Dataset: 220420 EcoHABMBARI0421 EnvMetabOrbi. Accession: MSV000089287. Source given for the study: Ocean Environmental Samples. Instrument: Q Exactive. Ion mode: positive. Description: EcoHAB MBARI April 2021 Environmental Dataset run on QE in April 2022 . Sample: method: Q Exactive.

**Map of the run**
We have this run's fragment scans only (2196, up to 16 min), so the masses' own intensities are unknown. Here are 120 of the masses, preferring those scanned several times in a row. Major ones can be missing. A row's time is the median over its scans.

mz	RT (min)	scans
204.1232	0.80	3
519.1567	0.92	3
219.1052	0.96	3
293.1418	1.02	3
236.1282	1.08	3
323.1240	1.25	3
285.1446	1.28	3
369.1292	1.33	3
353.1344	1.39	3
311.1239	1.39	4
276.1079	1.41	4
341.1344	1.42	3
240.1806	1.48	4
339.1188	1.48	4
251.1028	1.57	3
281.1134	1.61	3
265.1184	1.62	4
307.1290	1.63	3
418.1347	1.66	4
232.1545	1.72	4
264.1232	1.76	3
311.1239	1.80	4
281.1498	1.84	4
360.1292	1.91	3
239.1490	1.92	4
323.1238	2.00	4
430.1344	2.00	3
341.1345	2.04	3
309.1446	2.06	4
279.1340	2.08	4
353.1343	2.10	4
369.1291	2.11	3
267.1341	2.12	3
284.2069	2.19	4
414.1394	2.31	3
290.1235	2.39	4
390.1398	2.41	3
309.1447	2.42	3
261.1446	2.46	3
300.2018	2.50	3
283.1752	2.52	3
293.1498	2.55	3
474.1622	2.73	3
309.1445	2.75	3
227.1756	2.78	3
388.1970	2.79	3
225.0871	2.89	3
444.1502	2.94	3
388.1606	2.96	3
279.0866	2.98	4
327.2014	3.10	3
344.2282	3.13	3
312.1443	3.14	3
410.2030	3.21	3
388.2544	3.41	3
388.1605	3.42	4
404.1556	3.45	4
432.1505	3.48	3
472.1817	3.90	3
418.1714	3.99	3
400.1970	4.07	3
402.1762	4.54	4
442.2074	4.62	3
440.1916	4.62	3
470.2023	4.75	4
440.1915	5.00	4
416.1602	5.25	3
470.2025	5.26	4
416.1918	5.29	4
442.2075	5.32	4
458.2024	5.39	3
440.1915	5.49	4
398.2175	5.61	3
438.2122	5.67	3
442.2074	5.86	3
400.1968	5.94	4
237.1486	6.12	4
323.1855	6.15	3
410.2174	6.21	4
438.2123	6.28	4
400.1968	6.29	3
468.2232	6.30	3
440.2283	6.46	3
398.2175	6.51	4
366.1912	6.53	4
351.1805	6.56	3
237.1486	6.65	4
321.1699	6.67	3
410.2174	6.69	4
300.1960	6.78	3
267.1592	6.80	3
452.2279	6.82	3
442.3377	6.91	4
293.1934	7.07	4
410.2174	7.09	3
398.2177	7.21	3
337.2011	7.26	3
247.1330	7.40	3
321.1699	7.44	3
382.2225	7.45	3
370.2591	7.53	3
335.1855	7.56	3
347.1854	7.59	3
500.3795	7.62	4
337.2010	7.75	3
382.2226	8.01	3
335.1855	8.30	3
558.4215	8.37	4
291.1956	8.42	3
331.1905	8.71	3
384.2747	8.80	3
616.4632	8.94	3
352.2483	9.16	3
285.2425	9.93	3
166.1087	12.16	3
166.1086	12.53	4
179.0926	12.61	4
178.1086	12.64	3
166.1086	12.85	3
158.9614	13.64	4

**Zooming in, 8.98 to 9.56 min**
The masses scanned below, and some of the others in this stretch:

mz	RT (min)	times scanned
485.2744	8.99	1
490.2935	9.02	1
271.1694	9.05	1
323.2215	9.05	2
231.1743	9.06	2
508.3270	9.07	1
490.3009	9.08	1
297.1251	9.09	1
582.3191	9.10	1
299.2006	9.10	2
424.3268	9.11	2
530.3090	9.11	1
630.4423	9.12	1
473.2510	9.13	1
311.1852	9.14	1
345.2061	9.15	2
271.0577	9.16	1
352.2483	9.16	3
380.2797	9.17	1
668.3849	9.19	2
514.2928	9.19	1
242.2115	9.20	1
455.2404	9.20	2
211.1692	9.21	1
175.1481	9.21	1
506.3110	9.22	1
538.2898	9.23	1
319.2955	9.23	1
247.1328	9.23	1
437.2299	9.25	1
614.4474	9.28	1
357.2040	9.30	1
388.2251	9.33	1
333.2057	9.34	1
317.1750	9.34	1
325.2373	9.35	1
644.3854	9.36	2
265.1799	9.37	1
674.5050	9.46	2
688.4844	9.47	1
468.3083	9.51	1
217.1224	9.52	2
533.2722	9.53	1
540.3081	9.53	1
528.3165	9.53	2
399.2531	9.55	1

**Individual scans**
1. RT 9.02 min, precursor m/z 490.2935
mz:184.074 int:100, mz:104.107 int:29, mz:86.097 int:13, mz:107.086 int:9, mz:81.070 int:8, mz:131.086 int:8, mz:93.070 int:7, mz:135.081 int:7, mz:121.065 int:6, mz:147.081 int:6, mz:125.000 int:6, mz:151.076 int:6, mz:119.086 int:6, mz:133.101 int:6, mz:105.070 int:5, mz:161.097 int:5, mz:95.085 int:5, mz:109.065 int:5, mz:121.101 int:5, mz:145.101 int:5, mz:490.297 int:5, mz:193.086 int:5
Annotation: lysophosphatidylcholine; LPC 16:3; C24H44NO7P; [M+H]+.
Annotated peaks:
  81.070 = C6H9+
  86.097 = C5H12N+
  93.070 = C7H9+
  95.085 = C7H11+
  104.107 = C5H14NO+
  105.070 = C8H9+
  107.086 = C8H11+
  109.065 = C7H9O+
  119.086 = C9H11+
  121.065 = C8H9O+
  121.101 = C9H13+
  125.000 = C2H6O4P+
  131.086 = C10H11+
  133.101 = C10H13+
  135.081 = C9H11O+
  145.101 = C11H13+
  147.081 = C10H11O+
  151.076 = C9H11O2+
  161.097 = C11H13O+
  184.074 = C5H15NO4P+
  193.086 = C11H13O3+
  490.297 = C24H45NO7P+ precursor

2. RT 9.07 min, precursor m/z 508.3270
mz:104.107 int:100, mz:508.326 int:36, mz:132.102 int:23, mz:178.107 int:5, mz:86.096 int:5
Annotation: [M+H]+ of C28H45NO7; probably CCC=CCC=CCC=CCC=CCC=CCC(=O)OCC(O)COC(OCC[N+](C)(C)C)C(=O)[O-] or a near isomer.
Annotated peaks:
  86.096 = C5H12N+
  104.107 = C5H14NO+
  132.102 = C6H14NO2+
  178.107 = C7H16NO4+
  508.326 = C28H46NO7+ precursor

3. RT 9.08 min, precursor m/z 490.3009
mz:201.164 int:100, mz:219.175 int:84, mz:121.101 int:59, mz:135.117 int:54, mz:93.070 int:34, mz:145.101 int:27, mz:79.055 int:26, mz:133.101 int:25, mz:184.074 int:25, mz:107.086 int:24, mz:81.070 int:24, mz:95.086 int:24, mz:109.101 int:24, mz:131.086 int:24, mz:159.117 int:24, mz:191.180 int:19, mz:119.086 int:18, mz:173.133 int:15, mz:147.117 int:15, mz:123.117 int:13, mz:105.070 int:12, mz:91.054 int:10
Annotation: Tentative composition C24H44NO9+.
Annotated peaks:
  79.055 = C6H7+
  81.070 = C6H9+
  91.054 = C7H7+
  93.070 = C7H9+
  95.086 = C7H11+
  105.070 = C8H9+
  107.086 = C8H11+
  109.101 = C8H13+
  119.086 = C9H11+
  121.101 = C9H13+
  123.117 = C9H15+
  131.086 = C10H11+
  133.101 = C10H13+
  135.117 = C10H15+
  145.101 = C11H13+
  147.117 = C11H15+
  159.117 = C12H15+
  173.133 = C13H17+
  191.180 = C14H23+
  201.164 = C15H21+
  219.175 = C15H23O+

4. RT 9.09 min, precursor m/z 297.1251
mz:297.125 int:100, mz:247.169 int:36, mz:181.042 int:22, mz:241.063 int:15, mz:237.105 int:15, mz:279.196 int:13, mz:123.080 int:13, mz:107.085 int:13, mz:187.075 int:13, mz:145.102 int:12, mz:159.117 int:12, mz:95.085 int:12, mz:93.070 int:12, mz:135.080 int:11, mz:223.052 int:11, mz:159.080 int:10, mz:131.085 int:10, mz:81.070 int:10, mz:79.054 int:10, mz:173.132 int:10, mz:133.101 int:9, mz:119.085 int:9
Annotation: Losses from the precursor: C4H8 to 241.063, C2H4O2 to 237.105. By mass alone: 173.132 C13H17+, 159.117 C12H15+, 135.080 C9H11O+, 133.101 C10H13+, 131.085 C10H11+, 119.085 C9H11+, 107.085 C8H11+, 95.085 C7H11+, 93.070 C7H9+, 81.070 C6H9+, 79.054 C6H7+.

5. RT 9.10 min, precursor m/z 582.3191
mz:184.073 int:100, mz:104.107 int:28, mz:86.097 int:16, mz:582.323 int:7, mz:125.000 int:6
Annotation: Tentative composition C30H49NO8P+.
Annotated peaks:
  86.097 = C5H12N+
  104.107 = C5H14NO+
  125.000 = C2H6O4P+
  184.073 = C5H15NO4P+
  582.323 = C30H49NO8P+ precursor

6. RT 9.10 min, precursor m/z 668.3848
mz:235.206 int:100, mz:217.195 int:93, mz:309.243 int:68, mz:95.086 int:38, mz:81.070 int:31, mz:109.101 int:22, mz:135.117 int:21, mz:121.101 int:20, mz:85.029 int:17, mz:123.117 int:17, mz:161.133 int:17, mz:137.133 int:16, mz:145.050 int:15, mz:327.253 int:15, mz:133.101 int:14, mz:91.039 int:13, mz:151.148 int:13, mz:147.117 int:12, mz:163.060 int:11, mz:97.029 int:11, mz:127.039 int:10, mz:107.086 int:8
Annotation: Tentative composition C31H58NO14+.
Annotated peaks:
  81.070 = C6H9+
  85.029 = C4H5O2+
  91.039 = C3H7O3+
  95.086 = C7H11+
  97.029 = C5H5O2+
  107.086 = C8H11+
  109.101 = C8H13+
  121.101 = C9H13+
  123.117 = C9H15+
  127.039 = C6H7O3+
  133.101 = C10H13+
  135.117 = C10H15+
  137.133 = C10H17+
  145.050 = C6H9O4+
  147.117 = C11H15+
  151.148 = C11H19+
  161.133 = C12H17+
  163.060 = C6H11O5+
  217.195 = C16H25+
  235.206 = C16H27O+
  309.243 = C19H33O3+
  327.253 = C19H35O4+

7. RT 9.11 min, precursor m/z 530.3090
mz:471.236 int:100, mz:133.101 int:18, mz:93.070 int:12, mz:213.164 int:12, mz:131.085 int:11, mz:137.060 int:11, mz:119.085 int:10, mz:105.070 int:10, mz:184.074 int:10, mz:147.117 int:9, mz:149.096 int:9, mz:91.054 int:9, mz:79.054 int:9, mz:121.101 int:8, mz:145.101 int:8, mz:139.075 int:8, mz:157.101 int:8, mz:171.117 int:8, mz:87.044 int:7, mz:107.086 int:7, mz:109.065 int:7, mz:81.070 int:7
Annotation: Appears at about the same time as scan 2, and the two masses fit one molecule, C28H45NO7, as [M+H]+ there and [M+Na]+ here. The ion is then C28H45NNaO7+.
Annotated peaks:
  79.054 = C6H7+
  81.070 = C6H9+
  87.044 = C4H7O2+
  91.054 = C7H7+
  93.070 = C7H9+
  105.070 = C8H9+
  107.086 = C8H11+
  109.065 = C7H9O+
  119.085 = C9H11+
  121.101 = C9H13+
  131.085 = C10H11+
  133.101 = C10H13+
  137.060 = C8H9O2+
  139.075 = C8H11O2+
  145.101 = C11H13+
  147.117 = C11H15+
  149.096 = C10H13O+
  157.101 = C12H13+
  171.117 = C13H15+
  213.164 = C16H21+
  471.236 = C25H36NaO7+ (C3H9N lost)

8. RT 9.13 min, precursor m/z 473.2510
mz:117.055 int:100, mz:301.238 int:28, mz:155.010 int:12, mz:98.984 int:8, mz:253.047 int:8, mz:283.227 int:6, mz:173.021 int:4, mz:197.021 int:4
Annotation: A weak lead: LPG 14:0;O, C20H41O10P, [M+H]+.
Annotated peaks:
  98.984 = H4O4P+
  117.055 = C5H9O3+
  155.010 = C3H8O5P+
  173.021 = C3H10O6P+
  197.021 = C5H10O6P+
  253.047 = C8H14O7P+
  283.227 = C17H31O3+
  301.238 = C17H33O4+

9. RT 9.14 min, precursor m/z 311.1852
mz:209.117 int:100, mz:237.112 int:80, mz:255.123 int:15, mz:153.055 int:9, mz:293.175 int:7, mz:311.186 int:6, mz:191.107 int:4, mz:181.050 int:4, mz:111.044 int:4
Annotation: Ion C17H27O5+, likely [M+H]+ of C17H26O5; structure open.
Annotated peaks:
  111.044 = C6H7O2+
  153.055 = C8H9O3+
  181.050 = C9H9O4+
  191.107 = C12H15O2+
  209.117 = C12H17O3+
  237.112 = C13H17O4+ (C4H10O lost)
  255.123 = C13H19O5+ (C4H8 lost)
  293.175 = C17H25O4+ (H2O lost)
  311.186 = C17H27O5+ precursor

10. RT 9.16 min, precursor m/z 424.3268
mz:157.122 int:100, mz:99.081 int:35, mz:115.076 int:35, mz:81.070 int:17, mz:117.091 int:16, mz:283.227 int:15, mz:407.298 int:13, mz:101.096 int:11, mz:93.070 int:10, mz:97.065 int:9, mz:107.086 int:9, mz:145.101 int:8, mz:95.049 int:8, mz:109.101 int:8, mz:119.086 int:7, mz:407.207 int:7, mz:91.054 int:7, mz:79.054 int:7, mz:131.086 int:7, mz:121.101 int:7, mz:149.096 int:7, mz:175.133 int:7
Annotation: Tentative composition C21H46NO7+.
Annotated peaks:
  79.054 = C6H7+
  81.070 = C6H9+
  91.054 = C7H7+
  93.070 = C7H9+
  95.049 = C6H7O+
  97.065 = C6H9O+
  99.081 = C6H11O+
  101.096 = C6H13O+
  107.086 = C8H11+
  109.101 = C8H13+
  115.076 = C6H11O2+
  117.091 = C6H13O2+
  119.086 = C9H11+
  121.101 = C9H13+
  131.086 = C10H11+
  145.101 = C11H13+
  149.096 = C10H13O+
  157.122 = C9H17O2+
  175.133 = C9H19O3+

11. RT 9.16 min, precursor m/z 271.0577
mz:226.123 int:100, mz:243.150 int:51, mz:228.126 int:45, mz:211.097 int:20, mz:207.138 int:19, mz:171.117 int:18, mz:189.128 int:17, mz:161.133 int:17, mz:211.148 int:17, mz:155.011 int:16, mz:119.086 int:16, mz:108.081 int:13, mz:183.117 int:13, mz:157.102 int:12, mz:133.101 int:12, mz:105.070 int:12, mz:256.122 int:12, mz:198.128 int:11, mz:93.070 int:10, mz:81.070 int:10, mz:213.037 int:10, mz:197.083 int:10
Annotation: By mass alone: 119.086 C9H11+, 108.081 C7H10N+, 105.070 C8H9+, 93.070 C7H9+, 81.070 C6H9+.

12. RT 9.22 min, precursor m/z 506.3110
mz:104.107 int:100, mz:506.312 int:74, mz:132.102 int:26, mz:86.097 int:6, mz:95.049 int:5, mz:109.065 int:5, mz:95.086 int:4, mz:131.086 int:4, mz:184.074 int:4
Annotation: Tentative composition C28H44NO7+.
Annotated peaks:
  86.097 = C5H12N+
  95.049 = C6H7O+
  95.086 = C7H11+
  104.107 = C5H14NO+
  109.065 = C7H9O+
  131.086 = C10H11+
  132.102 = C6H14NO2+
  506.312 = C28H44NO7+ precursor

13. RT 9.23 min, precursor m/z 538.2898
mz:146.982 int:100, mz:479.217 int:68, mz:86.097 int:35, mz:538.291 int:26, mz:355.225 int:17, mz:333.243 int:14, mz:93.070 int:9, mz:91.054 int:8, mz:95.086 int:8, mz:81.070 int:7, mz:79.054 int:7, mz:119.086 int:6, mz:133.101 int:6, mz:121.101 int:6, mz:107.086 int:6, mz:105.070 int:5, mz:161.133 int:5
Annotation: Ion C26H46NNaO7P+, likely [M+Na]+ of C26H46NO7P; structure open. Class: Glycerophospholipids.
Annotated peaks:
  79.054 = C6H7+
  81.070 = C6H9+
  86.097 = C5H12N+
  91.054 = C7H7+
  93.070 = C7H9+
  95.086 = C7H11+
  105.070 = C8H9+
  107.086 = C8H11+
  119.086 = C9H11+
  121.101 = C9H13+
  133.101 = C10H13+
  146.982 = C2H5NaO4P+
  161.133 = C12H17+
  333.243 = C21H33O3+
  479.217 = C23H37NaO7P+ (C3H9N lost)
  538.291 = C26H46NNaO7P+ precursor

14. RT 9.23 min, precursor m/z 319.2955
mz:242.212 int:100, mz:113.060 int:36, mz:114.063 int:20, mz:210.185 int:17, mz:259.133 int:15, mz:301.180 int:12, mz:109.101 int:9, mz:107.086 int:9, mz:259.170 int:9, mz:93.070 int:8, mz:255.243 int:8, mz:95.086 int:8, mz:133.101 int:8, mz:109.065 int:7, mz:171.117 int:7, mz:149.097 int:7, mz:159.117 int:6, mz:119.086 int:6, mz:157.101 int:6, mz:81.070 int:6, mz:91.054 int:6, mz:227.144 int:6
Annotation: Tentative composition C17H39N2O3+. This ion alone may not settle the call.
Annotated peaks:
  81.070 = C6H9+
  91.054 = C7H7+
  93.070 = C7H9+
  95.086 = C7H11+
  107.086 = C8H11+
  109.065 = C7H9O+
  109.101 = C8H13+
  113.060 = C6H9O2+
  119.086 = C9H11+
  133.101 = C10H13+
  149.097 = C10H13O+
  159.117 = C12H15+
  242.212 = C14H28NO2+
  255.243 = C15H31N2O+

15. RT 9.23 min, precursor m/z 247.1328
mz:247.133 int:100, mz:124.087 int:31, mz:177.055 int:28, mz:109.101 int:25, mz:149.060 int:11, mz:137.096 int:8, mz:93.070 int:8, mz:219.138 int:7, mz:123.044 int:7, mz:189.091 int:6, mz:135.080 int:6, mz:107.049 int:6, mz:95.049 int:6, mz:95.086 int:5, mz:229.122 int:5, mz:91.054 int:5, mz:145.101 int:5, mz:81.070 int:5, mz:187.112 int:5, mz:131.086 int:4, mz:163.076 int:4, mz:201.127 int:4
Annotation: Composition C15H19O3+; not identified further.
Annotated peaks:
  81.070 = C6H9+
  91.054 = C7H7+
  93.070 = C7H9+
  95.049 = C6H7O+
  95.086 = C7H11+
  107.049 = C7H7O+
  109.101 = C8H13+
  123.044 = C7H7O2+
  131.086 = C10H11+
  135.080 = C9H11O+
  137.096 = C9H13O+
  145.101 = C11H13+
  149.060 = C9H9O2+ (C6H10O lost)
  163.076 = C10H11O2+ (C5H8O lost)
  177.055 = C10H9O3+ (C5H10 lost)
  187.112 = C13H15O+ (C2H4O2 lost)
  189.091 = C12H13O2+ (C3H6O lost)
  201.127 = C14H17O+ (CH2O2 lost)
  219.138 = C14H19O2+ (CO lost)
  229.122 = C15H17O2+ (H2O lost)
  247.133 = C15H19O3+ precursor

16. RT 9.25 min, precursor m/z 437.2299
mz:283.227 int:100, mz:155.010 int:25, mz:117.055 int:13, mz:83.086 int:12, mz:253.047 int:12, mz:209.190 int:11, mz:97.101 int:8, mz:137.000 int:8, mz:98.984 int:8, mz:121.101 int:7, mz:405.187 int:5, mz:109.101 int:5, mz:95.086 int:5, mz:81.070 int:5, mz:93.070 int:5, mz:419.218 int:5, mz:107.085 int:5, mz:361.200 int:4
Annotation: Tentative composition C20H38O8P+.
Annotated peaks:
  81.070 = C6H9+
  83.086 = C6H11+
  93.070 = C7H9+
  95.086 = C7H11+
  97.101 = C7H13+
  98.984 = H4O4P+
  107.085 = C8H11+
  109.101 = C8H13+
  117.055 = C5H9O3+
  121.101 = C9H13+
  137.000 = C3H6O4P+
  155.010 = C3H8O5P+
  209.190 = C14H25O+
  253.047 = C8H14O7P+
  283.227 = C17H31O3+
  361.200 = C14H34O8P+ (C6H4 lost)

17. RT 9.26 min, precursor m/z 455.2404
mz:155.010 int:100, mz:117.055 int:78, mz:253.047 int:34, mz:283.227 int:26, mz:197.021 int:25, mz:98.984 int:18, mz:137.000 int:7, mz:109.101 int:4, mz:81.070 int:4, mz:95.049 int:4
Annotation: Comes out with scan 8, and the two masses fit one molecule, C20H41O10P, as [M+H]+ there and [M+H-H2O]+ here. Without that clue: Likely the lipid LPG 14:1 (C20H39O9P, [M+H]+).
Annotated peaks:
  81.070 = C6H9+
  95.049 = C6H7O+
  98.984 = H4O4P+
  109.101 = C8H13+
  117.055 = C5H9O3+
  137.000 = C3H6O4P+
  155.010 = C3H8O5P+
  197.021 = C5H10O6P+
  253.047 = C8H14O7P+
  283.227 = C17H31O3+

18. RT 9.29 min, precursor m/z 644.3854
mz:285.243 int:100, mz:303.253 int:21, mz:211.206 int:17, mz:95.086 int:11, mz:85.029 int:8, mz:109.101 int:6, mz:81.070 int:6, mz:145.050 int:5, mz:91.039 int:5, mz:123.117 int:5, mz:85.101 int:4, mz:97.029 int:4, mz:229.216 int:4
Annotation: Tentative composition C29H58NO14+.
Annotated peaks:
  81.070 = C6H9+
  85.029 = C4H5O2+
  85.101 = C6H13+
  91.039 = C3H7O3+
  95.086 = C7H11+
  97.029 = C5H5O2+
  109.101 = C8H13+
  123.117 = C9H15+
  145.050 = C6H9O4+
  211.206 = C14H27O+
  229.216 = C14H29O2+
  285.243 = C17H33O3+
  303.253 = C17H35O4+

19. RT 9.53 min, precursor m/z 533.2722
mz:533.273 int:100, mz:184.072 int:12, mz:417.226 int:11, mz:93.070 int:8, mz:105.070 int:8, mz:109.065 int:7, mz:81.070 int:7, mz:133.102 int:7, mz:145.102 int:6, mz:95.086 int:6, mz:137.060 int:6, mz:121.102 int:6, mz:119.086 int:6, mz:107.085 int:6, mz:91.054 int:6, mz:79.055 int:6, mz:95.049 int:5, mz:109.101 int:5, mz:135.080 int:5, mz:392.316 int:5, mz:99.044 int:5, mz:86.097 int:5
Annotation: By mass alone: 137.060 C8H9O2+, 135.080 C9H11O+, 133.102 C10H13+, 121.102 C9H13+, 119.086 C9H11+, 109.101 C8H13+, 109.065 C7H9O+, 107.085 C8H11+, 105.070 C8H9+, 99.044 C5H7O2+, 95.086 C7H11+, 95.049 C6H7O+, 93.070 C7H9+, 91.054 C7H7+, 86.097 C5H12N+, 81.070 C6H9+, 79.055 C6H7+.

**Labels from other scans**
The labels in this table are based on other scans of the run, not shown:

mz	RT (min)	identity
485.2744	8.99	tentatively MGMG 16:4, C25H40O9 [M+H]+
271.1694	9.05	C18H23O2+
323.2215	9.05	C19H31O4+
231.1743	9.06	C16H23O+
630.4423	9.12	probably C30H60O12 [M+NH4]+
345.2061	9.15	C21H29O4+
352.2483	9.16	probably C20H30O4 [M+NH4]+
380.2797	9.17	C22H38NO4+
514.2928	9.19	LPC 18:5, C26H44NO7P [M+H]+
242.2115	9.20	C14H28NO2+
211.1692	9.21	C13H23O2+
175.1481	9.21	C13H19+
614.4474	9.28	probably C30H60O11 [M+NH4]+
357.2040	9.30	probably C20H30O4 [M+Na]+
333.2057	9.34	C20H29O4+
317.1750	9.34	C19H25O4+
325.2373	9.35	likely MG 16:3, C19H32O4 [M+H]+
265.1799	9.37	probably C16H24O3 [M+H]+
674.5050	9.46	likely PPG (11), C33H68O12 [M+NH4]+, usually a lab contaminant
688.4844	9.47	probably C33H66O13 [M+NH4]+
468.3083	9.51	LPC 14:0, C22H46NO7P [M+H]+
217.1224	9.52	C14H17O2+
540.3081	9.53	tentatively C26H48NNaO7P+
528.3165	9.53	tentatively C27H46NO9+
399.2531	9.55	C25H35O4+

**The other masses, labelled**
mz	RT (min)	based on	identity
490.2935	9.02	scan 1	LPC 16:3, C24H44NO7P [M+H]+
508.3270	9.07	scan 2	likely CCC=CCC=CCC=CCC=CCC=CCC(=O)OCC(O)COC(OCC[N+](C)(C)C)C(=O)[O-] or an isomer, C28H45NO7 [M+H]+
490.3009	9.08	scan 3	tentatively C24H44NO9+
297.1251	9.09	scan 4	not assigned
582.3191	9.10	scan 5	tentatively C30H49NO8P+
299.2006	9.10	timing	probably [M+H-2H2O]+ of the molecule that gives 352.2483 (C20H30O4)
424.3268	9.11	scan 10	tentatively C21H46NO7+
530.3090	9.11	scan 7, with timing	probably [M+Na]+ of the molecule that gives 508.3270 (C28H45NO7)
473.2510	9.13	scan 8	tentatively LPG 14:0;O, C20H41O10P [M+H]+
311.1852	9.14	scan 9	probably C17H26O5 [M+H]+
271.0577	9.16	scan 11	not assigned
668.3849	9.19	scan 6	tentatively C31H58NO14+
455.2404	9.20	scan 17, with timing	likely LPG 14:1, C20H39O9P [M+H]+, though it may just be [M+H-H2O]+ of the molecule that gives 473.2510 (tentatively LPG 14:0;O)
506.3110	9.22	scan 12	tentatively C28H44NO7+
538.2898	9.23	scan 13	probably C26H46NO7P [M+Na]+
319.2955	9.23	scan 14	tentatively C17H39N2O3+
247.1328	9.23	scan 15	C15H19O3+
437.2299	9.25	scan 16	tentatively C20H38O8P+
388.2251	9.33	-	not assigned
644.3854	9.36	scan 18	tentatively C29H58NO14+
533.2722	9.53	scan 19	not assigned

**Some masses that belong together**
- At 9.07 min, 2 masses probably come from one molecule, likely CCC=CCC=CCC=CCC=CCC=CCC(=O)OCC(O)COC(OCC[N+](C)(C)C)C(=O)[O-] or an isomer (C28H45NO7): 508.3270 [M+H]+ and 530.3090 [M+Na]+.
- At 9.16 min, 2 masses probably come from one molecule, C20H30O4: 352.2483 [M+NH4]+ and 299.2006 [M+H-2H2O]+.